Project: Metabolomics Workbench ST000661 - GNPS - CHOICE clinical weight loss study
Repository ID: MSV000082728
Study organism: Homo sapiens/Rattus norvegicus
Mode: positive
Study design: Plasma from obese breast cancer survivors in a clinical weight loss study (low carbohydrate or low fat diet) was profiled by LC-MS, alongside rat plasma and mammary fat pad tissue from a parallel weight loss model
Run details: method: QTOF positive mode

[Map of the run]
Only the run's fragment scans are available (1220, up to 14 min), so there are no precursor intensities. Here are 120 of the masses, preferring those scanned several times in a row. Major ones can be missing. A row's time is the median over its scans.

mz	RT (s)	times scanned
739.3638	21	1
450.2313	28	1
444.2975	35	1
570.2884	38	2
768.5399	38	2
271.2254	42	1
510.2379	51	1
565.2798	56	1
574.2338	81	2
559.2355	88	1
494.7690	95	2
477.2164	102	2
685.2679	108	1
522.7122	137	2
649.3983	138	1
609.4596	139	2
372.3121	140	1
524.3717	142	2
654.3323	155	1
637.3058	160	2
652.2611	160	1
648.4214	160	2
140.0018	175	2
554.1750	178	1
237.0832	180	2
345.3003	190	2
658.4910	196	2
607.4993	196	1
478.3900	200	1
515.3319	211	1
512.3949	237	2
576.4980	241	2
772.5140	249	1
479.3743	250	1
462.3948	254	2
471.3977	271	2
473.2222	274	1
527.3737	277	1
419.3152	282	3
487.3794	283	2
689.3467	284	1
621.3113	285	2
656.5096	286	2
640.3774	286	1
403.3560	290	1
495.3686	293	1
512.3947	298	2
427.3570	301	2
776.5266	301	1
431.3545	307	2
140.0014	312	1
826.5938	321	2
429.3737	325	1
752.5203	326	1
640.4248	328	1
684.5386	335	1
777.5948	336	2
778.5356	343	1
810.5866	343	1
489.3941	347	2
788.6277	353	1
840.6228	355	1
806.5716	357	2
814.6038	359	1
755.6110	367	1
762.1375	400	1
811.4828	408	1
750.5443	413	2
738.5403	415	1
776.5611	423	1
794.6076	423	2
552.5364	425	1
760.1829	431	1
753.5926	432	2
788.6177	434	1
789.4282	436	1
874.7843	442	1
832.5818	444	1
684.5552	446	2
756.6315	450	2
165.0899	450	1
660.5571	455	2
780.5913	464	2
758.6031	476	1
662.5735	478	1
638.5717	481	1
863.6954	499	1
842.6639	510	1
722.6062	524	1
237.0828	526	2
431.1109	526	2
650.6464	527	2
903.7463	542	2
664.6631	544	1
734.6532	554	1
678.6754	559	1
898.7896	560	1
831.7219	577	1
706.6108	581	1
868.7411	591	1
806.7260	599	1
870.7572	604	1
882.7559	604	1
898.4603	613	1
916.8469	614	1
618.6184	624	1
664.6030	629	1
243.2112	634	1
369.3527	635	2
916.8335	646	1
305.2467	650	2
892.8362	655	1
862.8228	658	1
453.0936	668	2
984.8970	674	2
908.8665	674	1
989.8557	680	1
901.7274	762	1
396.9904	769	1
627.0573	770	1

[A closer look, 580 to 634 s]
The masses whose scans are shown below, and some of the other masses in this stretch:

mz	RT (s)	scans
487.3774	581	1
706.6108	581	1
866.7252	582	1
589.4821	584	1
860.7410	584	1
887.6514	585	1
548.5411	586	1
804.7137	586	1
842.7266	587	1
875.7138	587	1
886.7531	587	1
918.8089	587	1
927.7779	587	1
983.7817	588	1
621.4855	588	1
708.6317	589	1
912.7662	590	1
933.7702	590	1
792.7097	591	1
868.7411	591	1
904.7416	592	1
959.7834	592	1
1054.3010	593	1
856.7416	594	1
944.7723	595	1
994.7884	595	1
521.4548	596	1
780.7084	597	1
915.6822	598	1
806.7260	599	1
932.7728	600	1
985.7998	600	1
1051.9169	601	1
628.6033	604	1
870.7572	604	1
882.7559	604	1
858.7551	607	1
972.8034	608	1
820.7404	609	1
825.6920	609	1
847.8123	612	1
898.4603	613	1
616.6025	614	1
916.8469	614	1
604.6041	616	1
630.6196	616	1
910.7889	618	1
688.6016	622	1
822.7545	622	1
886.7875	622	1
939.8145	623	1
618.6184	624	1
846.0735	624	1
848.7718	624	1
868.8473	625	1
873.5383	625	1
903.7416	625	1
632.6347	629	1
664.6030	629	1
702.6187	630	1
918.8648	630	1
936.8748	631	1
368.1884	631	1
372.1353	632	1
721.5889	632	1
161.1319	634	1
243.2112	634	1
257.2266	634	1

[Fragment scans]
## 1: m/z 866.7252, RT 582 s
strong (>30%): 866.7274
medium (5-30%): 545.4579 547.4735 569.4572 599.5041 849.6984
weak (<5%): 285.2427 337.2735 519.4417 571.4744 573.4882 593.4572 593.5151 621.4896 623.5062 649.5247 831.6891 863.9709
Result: [M+NH4]+ of TG 52:7, C55H92O6 (rule-based lipid annotation). Only the total of carbons and double bonds is known.
Peak assignments: m/z 866.7274 C55H96NO6+ precursor | m/z 849.6984 C55H93O6+ | m/z 831.6891 C55H91O5+ | m/z 623.5062 C41H67O4+ | m/z 621.4896 C41H65O4+ | m/z 599.5041 C39H67O4+ | m/z 593.5151 C37H69O5+ | m/z 593.4572 C39H61O4+ | m/z 573.4882 C37H65O4+ | m/z 571.4744 C37H63O4+ | m/z 569.4572 C37H61O4+ | m/z 547.4735 C35H63O4+ | m/z 545.4579 C35H61O4+ | m/z 519.4417 C33H59O4+ | m/z 337.2735 C21H37O3+ | m/z 285.2427 C17H33O3+

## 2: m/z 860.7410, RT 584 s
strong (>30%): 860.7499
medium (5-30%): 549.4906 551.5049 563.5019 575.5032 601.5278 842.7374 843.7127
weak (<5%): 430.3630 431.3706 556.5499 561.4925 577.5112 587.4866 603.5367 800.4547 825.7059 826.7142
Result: Neutral losses: NH3 to 843.7127, H2O + NH3 to 825.7059.

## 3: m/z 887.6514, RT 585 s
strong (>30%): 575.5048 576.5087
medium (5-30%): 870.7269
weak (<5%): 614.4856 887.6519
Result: Appears at about the same time as scan 1, and the two masses fit one molecule, C55H92O6, as [M+NH4]+ there and [M+K]+ here. So this ion is probably C55H92KO6+.

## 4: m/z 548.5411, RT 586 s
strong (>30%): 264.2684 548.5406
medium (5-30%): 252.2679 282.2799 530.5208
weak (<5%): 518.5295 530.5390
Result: Fragments are those of a ceramide. Mass fits Cer 18:1;O2/18:0, C36H71NO3, as [M+H-H2O]+.
Peak assignments: m/z 548.5406 C36H70NO2+ precursor | m/z 518.5295 C35H68NO+ | m/z 282.2799 C18H36NO+ | m/z 264.2684 C18H34N+ | m/z 252.2679 C17H34N+

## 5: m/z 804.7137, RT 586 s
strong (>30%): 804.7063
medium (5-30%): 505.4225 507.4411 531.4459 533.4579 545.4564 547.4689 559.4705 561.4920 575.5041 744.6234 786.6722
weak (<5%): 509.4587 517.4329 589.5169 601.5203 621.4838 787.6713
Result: Level 3: TG 47:3 | C50H90O6 | [M+NH4]+.
Peak assignments: m/z 804.7063 C50H94NO6+ precursor | m/z 786.6722 C50H90O6+• | m/z 744.6234 C47H84O6+• | m/z 601.5203 C39H69O4+ | m/z 589.5169 C38H69O4+ | m/z 575.5041 C37H67O4+ | m/z 561.4920 C36H65O4+ | m/z 559.4705 C36H63O4+ | m/z 545.4564 C35H61O4+ | m/z 533.4579 C34H61O4+ | m/z 509.4587 C32H61O4+ | m/z 507.4411 C32H59O4+

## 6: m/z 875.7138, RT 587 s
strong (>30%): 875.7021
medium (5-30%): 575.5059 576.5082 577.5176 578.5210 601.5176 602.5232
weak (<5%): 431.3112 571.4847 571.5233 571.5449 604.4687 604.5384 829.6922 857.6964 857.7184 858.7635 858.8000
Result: Best ion formula, uncertain: C57H95O6+. This ion alone may not settle the call.

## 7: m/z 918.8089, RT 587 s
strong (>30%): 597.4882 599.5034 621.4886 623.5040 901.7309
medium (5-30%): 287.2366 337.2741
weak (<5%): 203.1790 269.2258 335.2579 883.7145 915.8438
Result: Best ion formula, uncertain: C57H108NO7+.

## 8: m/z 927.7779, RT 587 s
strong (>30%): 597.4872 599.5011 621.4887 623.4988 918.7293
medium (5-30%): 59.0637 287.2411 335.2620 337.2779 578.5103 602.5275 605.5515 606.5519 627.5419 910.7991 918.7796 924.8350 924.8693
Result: Best ion formula, uncertain: C57H103N2O7+. This ion alone may not settle the call. (p = 0.63).
Peak assignments: m/z 623.4988 C36H67N2O6+ | m/z 621.4887 C36H65N2O6+ | m/z 605.5515 C39H73O4+ | m/z 337.2779 C24H35N+•

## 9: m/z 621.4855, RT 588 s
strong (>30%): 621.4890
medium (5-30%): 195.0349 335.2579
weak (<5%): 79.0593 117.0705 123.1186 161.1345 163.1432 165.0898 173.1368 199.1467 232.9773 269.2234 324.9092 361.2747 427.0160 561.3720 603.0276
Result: By mass alone: 117.0705 C9H9+.

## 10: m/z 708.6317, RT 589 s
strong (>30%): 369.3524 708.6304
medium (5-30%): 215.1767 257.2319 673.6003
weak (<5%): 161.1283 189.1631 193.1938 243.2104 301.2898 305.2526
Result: [M+NH4]+ of C47H78O3; a weak lead is CCCc1oc(CCCCCCCCCCC(=O)OC2CCC3(C)C(=CCC4C3CCC3(C)C(C(C)CCCC(C)C)CCC43)C2)c(C)c1C or something close to it. A better scan would help confirm this. (p = 0.51).
Peak assignments: m/z 708.6304 C47H82NO3+ precursor | m/z 369.3524 C27H45+ | m/z 243.2104 C18H27+

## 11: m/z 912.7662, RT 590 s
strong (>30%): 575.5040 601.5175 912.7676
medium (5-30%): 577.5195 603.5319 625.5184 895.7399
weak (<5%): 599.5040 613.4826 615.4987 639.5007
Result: Best ion formula, uncertain: C57H102NO7+.
Peak assignments: m/z 912.7676 C57H102NO7+ precursor | m/z 895.7399 C57H99O7+ | m/z 639.5007 C41H67O5+ | m/z 625.5184 C41H69O4+ | m/z 615.4987 C39H67O5+ | m/z 601.5175 C39H69O4+ | m/z 577.5195 C37H69O4+ | m/z 575.5040 C37H67O4+

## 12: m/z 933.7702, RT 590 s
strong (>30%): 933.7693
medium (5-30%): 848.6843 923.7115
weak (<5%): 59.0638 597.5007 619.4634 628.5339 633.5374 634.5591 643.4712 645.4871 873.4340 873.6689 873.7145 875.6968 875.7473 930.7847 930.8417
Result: Best ion formula, uncertain: C59H101N2O6+. This ion alone may not settle the call.

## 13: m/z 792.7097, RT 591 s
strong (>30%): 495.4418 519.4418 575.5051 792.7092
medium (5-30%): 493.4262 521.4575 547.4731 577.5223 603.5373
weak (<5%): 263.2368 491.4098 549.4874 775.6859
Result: triacylglycerol; TG 46:2; C49H90O6; [M+NH4]+. Sum composition; the individual chains are not resolved.
Peak assignments: m/z 792.7092 C49H94NO6+ precursor | m/z 603.5373 C39H71O4+ | m/z 577.5223 C37H69O4+ | m/z 575.5051 C37H67O4+ | m/z 549.4874 C35H65O4+ | m/z 547.4731 C35H63O4+ | m/z 521.4575 C33H61O4+ | m/z 519.4418 C33H59O4+ | m/z 495.4418 C31H59O4+ | m/z 493.4262 C31H57O4+ | m/z 491.4098 C31H55O4+ | m/z 263.2368 C18H31O+

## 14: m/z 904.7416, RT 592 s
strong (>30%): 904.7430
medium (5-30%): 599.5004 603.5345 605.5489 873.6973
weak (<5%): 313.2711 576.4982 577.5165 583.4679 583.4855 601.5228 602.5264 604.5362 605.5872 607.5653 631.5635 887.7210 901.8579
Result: Best ion formula, uncertain: C58H98NO6+. (p = 0.56).
Peak assignments: m/z 904.7430 C58H98NO6+ precursor | m/z 873.6973 C57H93O6+ | m/z 607.5653 C39H75O4+ | m/z 605.5872 C40H77O3+ | m/z 605.5489 C39H73O4+ | m/z 603.5345 C39H71O4+ | m/z 583.4855 C42H63O+ | m/z 576.4982 C36H66NO4+

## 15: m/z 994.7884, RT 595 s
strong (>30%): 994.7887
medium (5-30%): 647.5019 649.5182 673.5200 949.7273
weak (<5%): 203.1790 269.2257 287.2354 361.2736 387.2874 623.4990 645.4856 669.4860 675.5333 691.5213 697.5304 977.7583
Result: Lipid: TG 62:13 (C65H100O6, [M+NH4]+).
Peak assignments: m/z 994.7887 C65H104NO6+ precursor | m/z 977.7583 C65H101O6+ | m/z 949.7273 C63H97O6+ | m/z 673.5200 C45H69O4+ | m/z 669.4860 C45H65O4+ | m/z 649.5182 C43H69O4+ | m/z 647.5019 C43H67O4+ | m/z 645.4856 C43H65O4+ | m/z 269.2257 C20H29+ | m/z 203.1790 C15H23+

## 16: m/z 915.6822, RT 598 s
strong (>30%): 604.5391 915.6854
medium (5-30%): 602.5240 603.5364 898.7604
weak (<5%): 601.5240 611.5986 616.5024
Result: Likely siloxane background ion. A better scan would help confirm this. (p = 0.93)

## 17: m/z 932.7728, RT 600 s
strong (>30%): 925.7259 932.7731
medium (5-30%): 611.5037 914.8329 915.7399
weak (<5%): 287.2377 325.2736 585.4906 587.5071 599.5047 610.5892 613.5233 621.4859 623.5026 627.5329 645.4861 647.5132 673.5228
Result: Ion formula C60H102NO6+; adduct and structure open.

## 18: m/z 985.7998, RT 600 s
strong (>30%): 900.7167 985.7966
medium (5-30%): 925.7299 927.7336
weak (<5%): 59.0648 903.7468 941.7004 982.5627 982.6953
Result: Best ion formula, uncertain: C63H105N2O6+. This ion alone may not settle the call.

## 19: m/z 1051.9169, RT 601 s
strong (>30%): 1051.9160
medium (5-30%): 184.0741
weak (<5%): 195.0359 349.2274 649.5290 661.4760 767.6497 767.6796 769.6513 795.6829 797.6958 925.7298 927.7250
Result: Best ion formula, uncertain: C63H124N2O7P+.
Peak assignments: m/z 1051.9160 C63H124N2O7P+ precursor | m/z 769.6513 C46H90O6P+ | m/z 649.5290 C35H74N2O6P+ | m/z 184.0741 C5H15NO4P+

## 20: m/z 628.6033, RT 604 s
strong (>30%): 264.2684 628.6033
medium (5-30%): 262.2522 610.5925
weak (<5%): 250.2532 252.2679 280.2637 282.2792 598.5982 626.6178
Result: Fragments are those of a ceramide. Mass fits Cer 42:3;O2, C42H79NO3, as [M+H-H2O]+.
Peak assignments: m/z 610.5925 C42H76NO+ | m/z 282.2792 C18H36NO+ | m/z 280.2637 C18H34NO+ | m/z 264.2684 C18H34N+ | m/z 262.2522 C18H32N+ | m/z 252.2679 C17H34N+ | m/z 250.2532 C17H32N+

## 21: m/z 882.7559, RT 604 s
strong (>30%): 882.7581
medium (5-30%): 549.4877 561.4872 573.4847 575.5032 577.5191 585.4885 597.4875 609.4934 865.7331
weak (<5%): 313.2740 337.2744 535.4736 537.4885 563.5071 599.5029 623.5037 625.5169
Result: Level 3: TG 53:6 | C56H96O6 | [M+NH4]+. Only the total of carbons and double bonds is known.
Peak assignments: m/z 882.7581 C56H100NO6+ precursor | m/z 865.7331 C56H97O6+ | m/z 625.5169 C41H69O4+ | m/z 623.5037 C41H67O4+ | m/z 599.5029 C39H67O4+ | m/z 597.4875 C39H65O4+ | m/z 585.4885 C38H65O4+ | m/z 577.5191 C37H69O4+ | m/z 575.5032 C37H67O4+ | m/z 561.4872 C36H65O4+ | m/z 549.4877 C35H65O4+ | m/z 537.4885 C34H65O4+ | m/z 535.4736 C34H63O4+ | m/z 337.2744 C21H37O3+ | m/z 313.2740 C19H37O3+

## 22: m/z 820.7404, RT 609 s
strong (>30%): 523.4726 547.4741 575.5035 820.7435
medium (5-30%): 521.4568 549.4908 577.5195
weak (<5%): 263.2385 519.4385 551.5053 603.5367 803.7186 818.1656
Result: Lipid: TG 48:2 (C51H94O6, [M+NH4]+).
Peak assignments: m/z 820.7435 C51H98NO6+ precursor | m/z 803.7186 C51H95O6+ | m/z 603.5367 C39H71O4+ | m/z 577.5195 C37H69O4+ | m/z 575.5035 C37H67O4+ | m/z 551.5053 C35H67O4+ | m/z 549.4908 C35H65O4+ | m/z 547.4741 C35H63O4+ | m/z 523.4726 C33H63O4+ | m/z 521.4568 C33H61O4+

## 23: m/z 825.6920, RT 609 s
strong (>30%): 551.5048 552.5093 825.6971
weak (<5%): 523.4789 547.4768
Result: Comes out with scan 22, and the two masses fit one molecule, C51H94O6, as [M+NH4]+ there and [M+Na]+ here. That would make the ion C51H94NaO6+.

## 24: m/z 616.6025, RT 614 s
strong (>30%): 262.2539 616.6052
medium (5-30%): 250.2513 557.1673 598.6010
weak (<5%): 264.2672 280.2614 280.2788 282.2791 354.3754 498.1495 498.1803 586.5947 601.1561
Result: A weak lead: Cer 41:2;O2, C41H79NO3, [M+H-H2O]+. A better scan would help confirm this. (p = 0.52).
Peak assignments: m/z 616.6052 C41H78NO2+ precursor | m/z 586.5947 C40H76NO+ | m/z 354.3754 C23H48NO+ | m/z 282.2791 C18H36NO+ | m/z 262.2539 C18H32N+

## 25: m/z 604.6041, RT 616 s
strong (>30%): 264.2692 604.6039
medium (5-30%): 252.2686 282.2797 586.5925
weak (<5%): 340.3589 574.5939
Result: [M+H-H2O]+ of Cer 18:1;O2/22:0, C40H79NO3 (rule-based lipid annotation). Double-bond positions are not determined.
Peak assignments: m/z 604.6039 C40H78NO2+ precursor | m/z 586.5925 C40H76NO+ | m/z 574.5939 C39H76NO+ | m/z 282.2797 C18H36NO+ | m/z 264.2692 C18H34N+ | m/z 252.2686 C17H34N+

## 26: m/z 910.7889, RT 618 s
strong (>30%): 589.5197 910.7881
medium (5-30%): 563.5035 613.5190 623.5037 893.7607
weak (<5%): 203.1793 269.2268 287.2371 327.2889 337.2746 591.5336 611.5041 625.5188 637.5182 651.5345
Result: Lipid: TG 55:6 (C58H100O6, [M+NH4]+).
Peak assignments: m/z 910.7881 C58H104NO6+ precursor | m/z 893.7607 C58H101O6+ | m/z 625.5188 C41H69O4+ | m/z 623.5037 C41H67O4+ | m/z 613.5190 C40H69O4+ | m/z 611.5041 C40H67O4+ | m/z 589.5197 C38H69O4+ | m/z 563.5035 C36H67O4+ | m/z 337.2746 C21H37O3+ | m/z 327.2889 C20H39O3+ | m/z 287.2371 C20H31O+ | m/z 269.2268 C20H29+ | m/z 203.1793 C15H23+

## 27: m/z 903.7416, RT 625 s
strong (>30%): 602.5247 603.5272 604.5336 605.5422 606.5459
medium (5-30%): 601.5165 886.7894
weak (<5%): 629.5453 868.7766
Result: Ion formula C57H100NaO6+; adduct and structure open. This ion alone may not settle the call.

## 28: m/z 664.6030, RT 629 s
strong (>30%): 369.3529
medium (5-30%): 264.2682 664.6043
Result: cholesteryl ester; CE 18:3; C45H74O2; [M+NH4]+.
Peak assignments: m/z 664.6043 C45H78NO2+ precursor | m/z 369.3529 C27H45+ | m/z 264.2682 C18H34N+

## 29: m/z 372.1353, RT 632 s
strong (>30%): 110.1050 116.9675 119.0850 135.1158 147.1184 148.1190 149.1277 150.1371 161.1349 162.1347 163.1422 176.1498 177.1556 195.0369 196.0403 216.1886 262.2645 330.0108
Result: By mass alone: 119.0850 C9H11+.

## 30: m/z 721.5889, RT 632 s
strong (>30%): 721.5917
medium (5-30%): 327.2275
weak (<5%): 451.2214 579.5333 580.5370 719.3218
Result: Best ion formula, uncertain: C49H78NaO2+. This ion alone may not settle the call.

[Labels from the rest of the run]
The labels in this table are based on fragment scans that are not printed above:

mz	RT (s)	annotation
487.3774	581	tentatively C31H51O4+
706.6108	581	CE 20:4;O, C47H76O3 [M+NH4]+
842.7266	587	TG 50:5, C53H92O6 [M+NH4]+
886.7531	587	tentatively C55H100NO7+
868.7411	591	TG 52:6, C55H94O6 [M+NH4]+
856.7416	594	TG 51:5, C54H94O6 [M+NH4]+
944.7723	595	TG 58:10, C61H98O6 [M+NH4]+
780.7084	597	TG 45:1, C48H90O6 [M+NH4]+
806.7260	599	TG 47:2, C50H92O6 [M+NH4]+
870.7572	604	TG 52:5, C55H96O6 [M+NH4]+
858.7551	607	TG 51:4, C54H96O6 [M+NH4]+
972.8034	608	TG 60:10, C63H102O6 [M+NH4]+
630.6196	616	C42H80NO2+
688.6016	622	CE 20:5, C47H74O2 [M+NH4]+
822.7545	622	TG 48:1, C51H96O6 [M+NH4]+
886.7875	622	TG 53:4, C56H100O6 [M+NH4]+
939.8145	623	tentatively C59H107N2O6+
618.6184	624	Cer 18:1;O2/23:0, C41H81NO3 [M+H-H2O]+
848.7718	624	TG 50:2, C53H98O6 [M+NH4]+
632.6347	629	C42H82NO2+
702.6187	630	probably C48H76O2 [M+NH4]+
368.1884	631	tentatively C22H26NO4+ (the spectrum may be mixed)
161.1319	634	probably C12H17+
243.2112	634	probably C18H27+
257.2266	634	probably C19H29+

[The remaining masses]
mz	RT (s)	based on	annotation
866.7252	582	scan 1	TG 52:7, C55H92O6 [M+NH4]+
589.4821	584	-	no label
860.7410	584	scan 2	no label
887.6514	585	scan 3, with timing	probably [M+K]+ of the molecule that gives 866.7252 (TG 52:7)
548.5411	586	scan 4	Cer 18:1;O2/18:0, C36H71NO3 [M+H-H2O]+
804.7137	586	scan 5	TG 47:3, C50H90O6 [M+NH4]+
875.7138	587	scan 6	tentatively C57H95O6+
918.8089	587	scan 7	tentatively C57H108NO7+
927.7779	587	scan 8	tentatively C57H103N2O7+
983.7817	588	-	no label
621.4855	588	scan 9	no label
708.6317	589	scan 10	tentatively CCCc1oc(CCCCCCCCCCC(=O)OC2CCC3(C)C(=CCC4C3CCC3(C)C(C(C)CCCC(C)C)CCC43)C2)c(C)c1C or an isomer, C47H78O3 [M+NH4]+
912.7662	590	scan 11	tentatively C57H102NO7+
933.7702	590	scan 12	tentatively C59H101N2O6+
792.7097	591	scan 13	TG 46:2, C49H90O6 [M+NH4]+
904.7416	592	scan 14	tentatively C58H98NO6+
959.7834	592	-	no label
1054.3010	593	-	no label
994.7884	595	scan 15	TG 62:13, C65H100O6 [M+NH4]+
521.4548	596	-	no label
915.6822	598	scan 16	probably a siloxane background ion
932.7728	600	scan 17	probably C60H102NO6+
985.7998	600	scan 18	tentatively C63H105N2O6+
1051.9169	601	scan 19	tentatively C63H124N2O7P+
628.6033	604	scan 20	Cer 42:3;O2, C42H79NO3 [M+H-H2O]+
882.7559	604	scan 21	TG 53:6, C56H96O6 [M+NH4]+
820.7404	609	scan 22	TG 48:2, C51H94O6 [M+NH4]+
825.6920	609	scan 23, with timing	probably [M+Na]+ of the molecule that gives 820.7404 (TG 48:2)
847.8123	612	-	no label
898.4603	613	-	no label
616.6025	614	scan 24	tentatively Cer 41:2;O2, C41H79NO3 [M+H-H2O]+
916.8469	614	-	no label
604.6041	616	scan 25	Cer 18:1;O2/22:0, C40H79NO3 [M+H-H2O]+
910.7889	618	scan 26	TG 55:6, C58H100O6 [M+NH4]+
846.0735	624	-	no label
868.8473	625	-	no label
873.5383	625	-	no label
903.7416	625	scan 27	probably C57H100NaO6+
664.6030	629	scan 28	CE 18:3, C45H74O2 [M+NH4]+
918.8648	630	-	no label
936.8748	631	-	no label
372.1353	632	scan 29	no label
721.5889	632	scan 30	tentatively C49H78NaO2+

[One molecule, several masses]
- At 582 s, 2 masses probably come from one molecule, TG 52:7 (C55H92O6): 866.7252 [M+NH4]+ and 887.6514 [M+K]+.
- At 609 s, 2 masses probably come from one molecule, TG 48:2 (C51H94O6): 820.7404 [M+NH4]+ and 825.6920 [M+Na]+.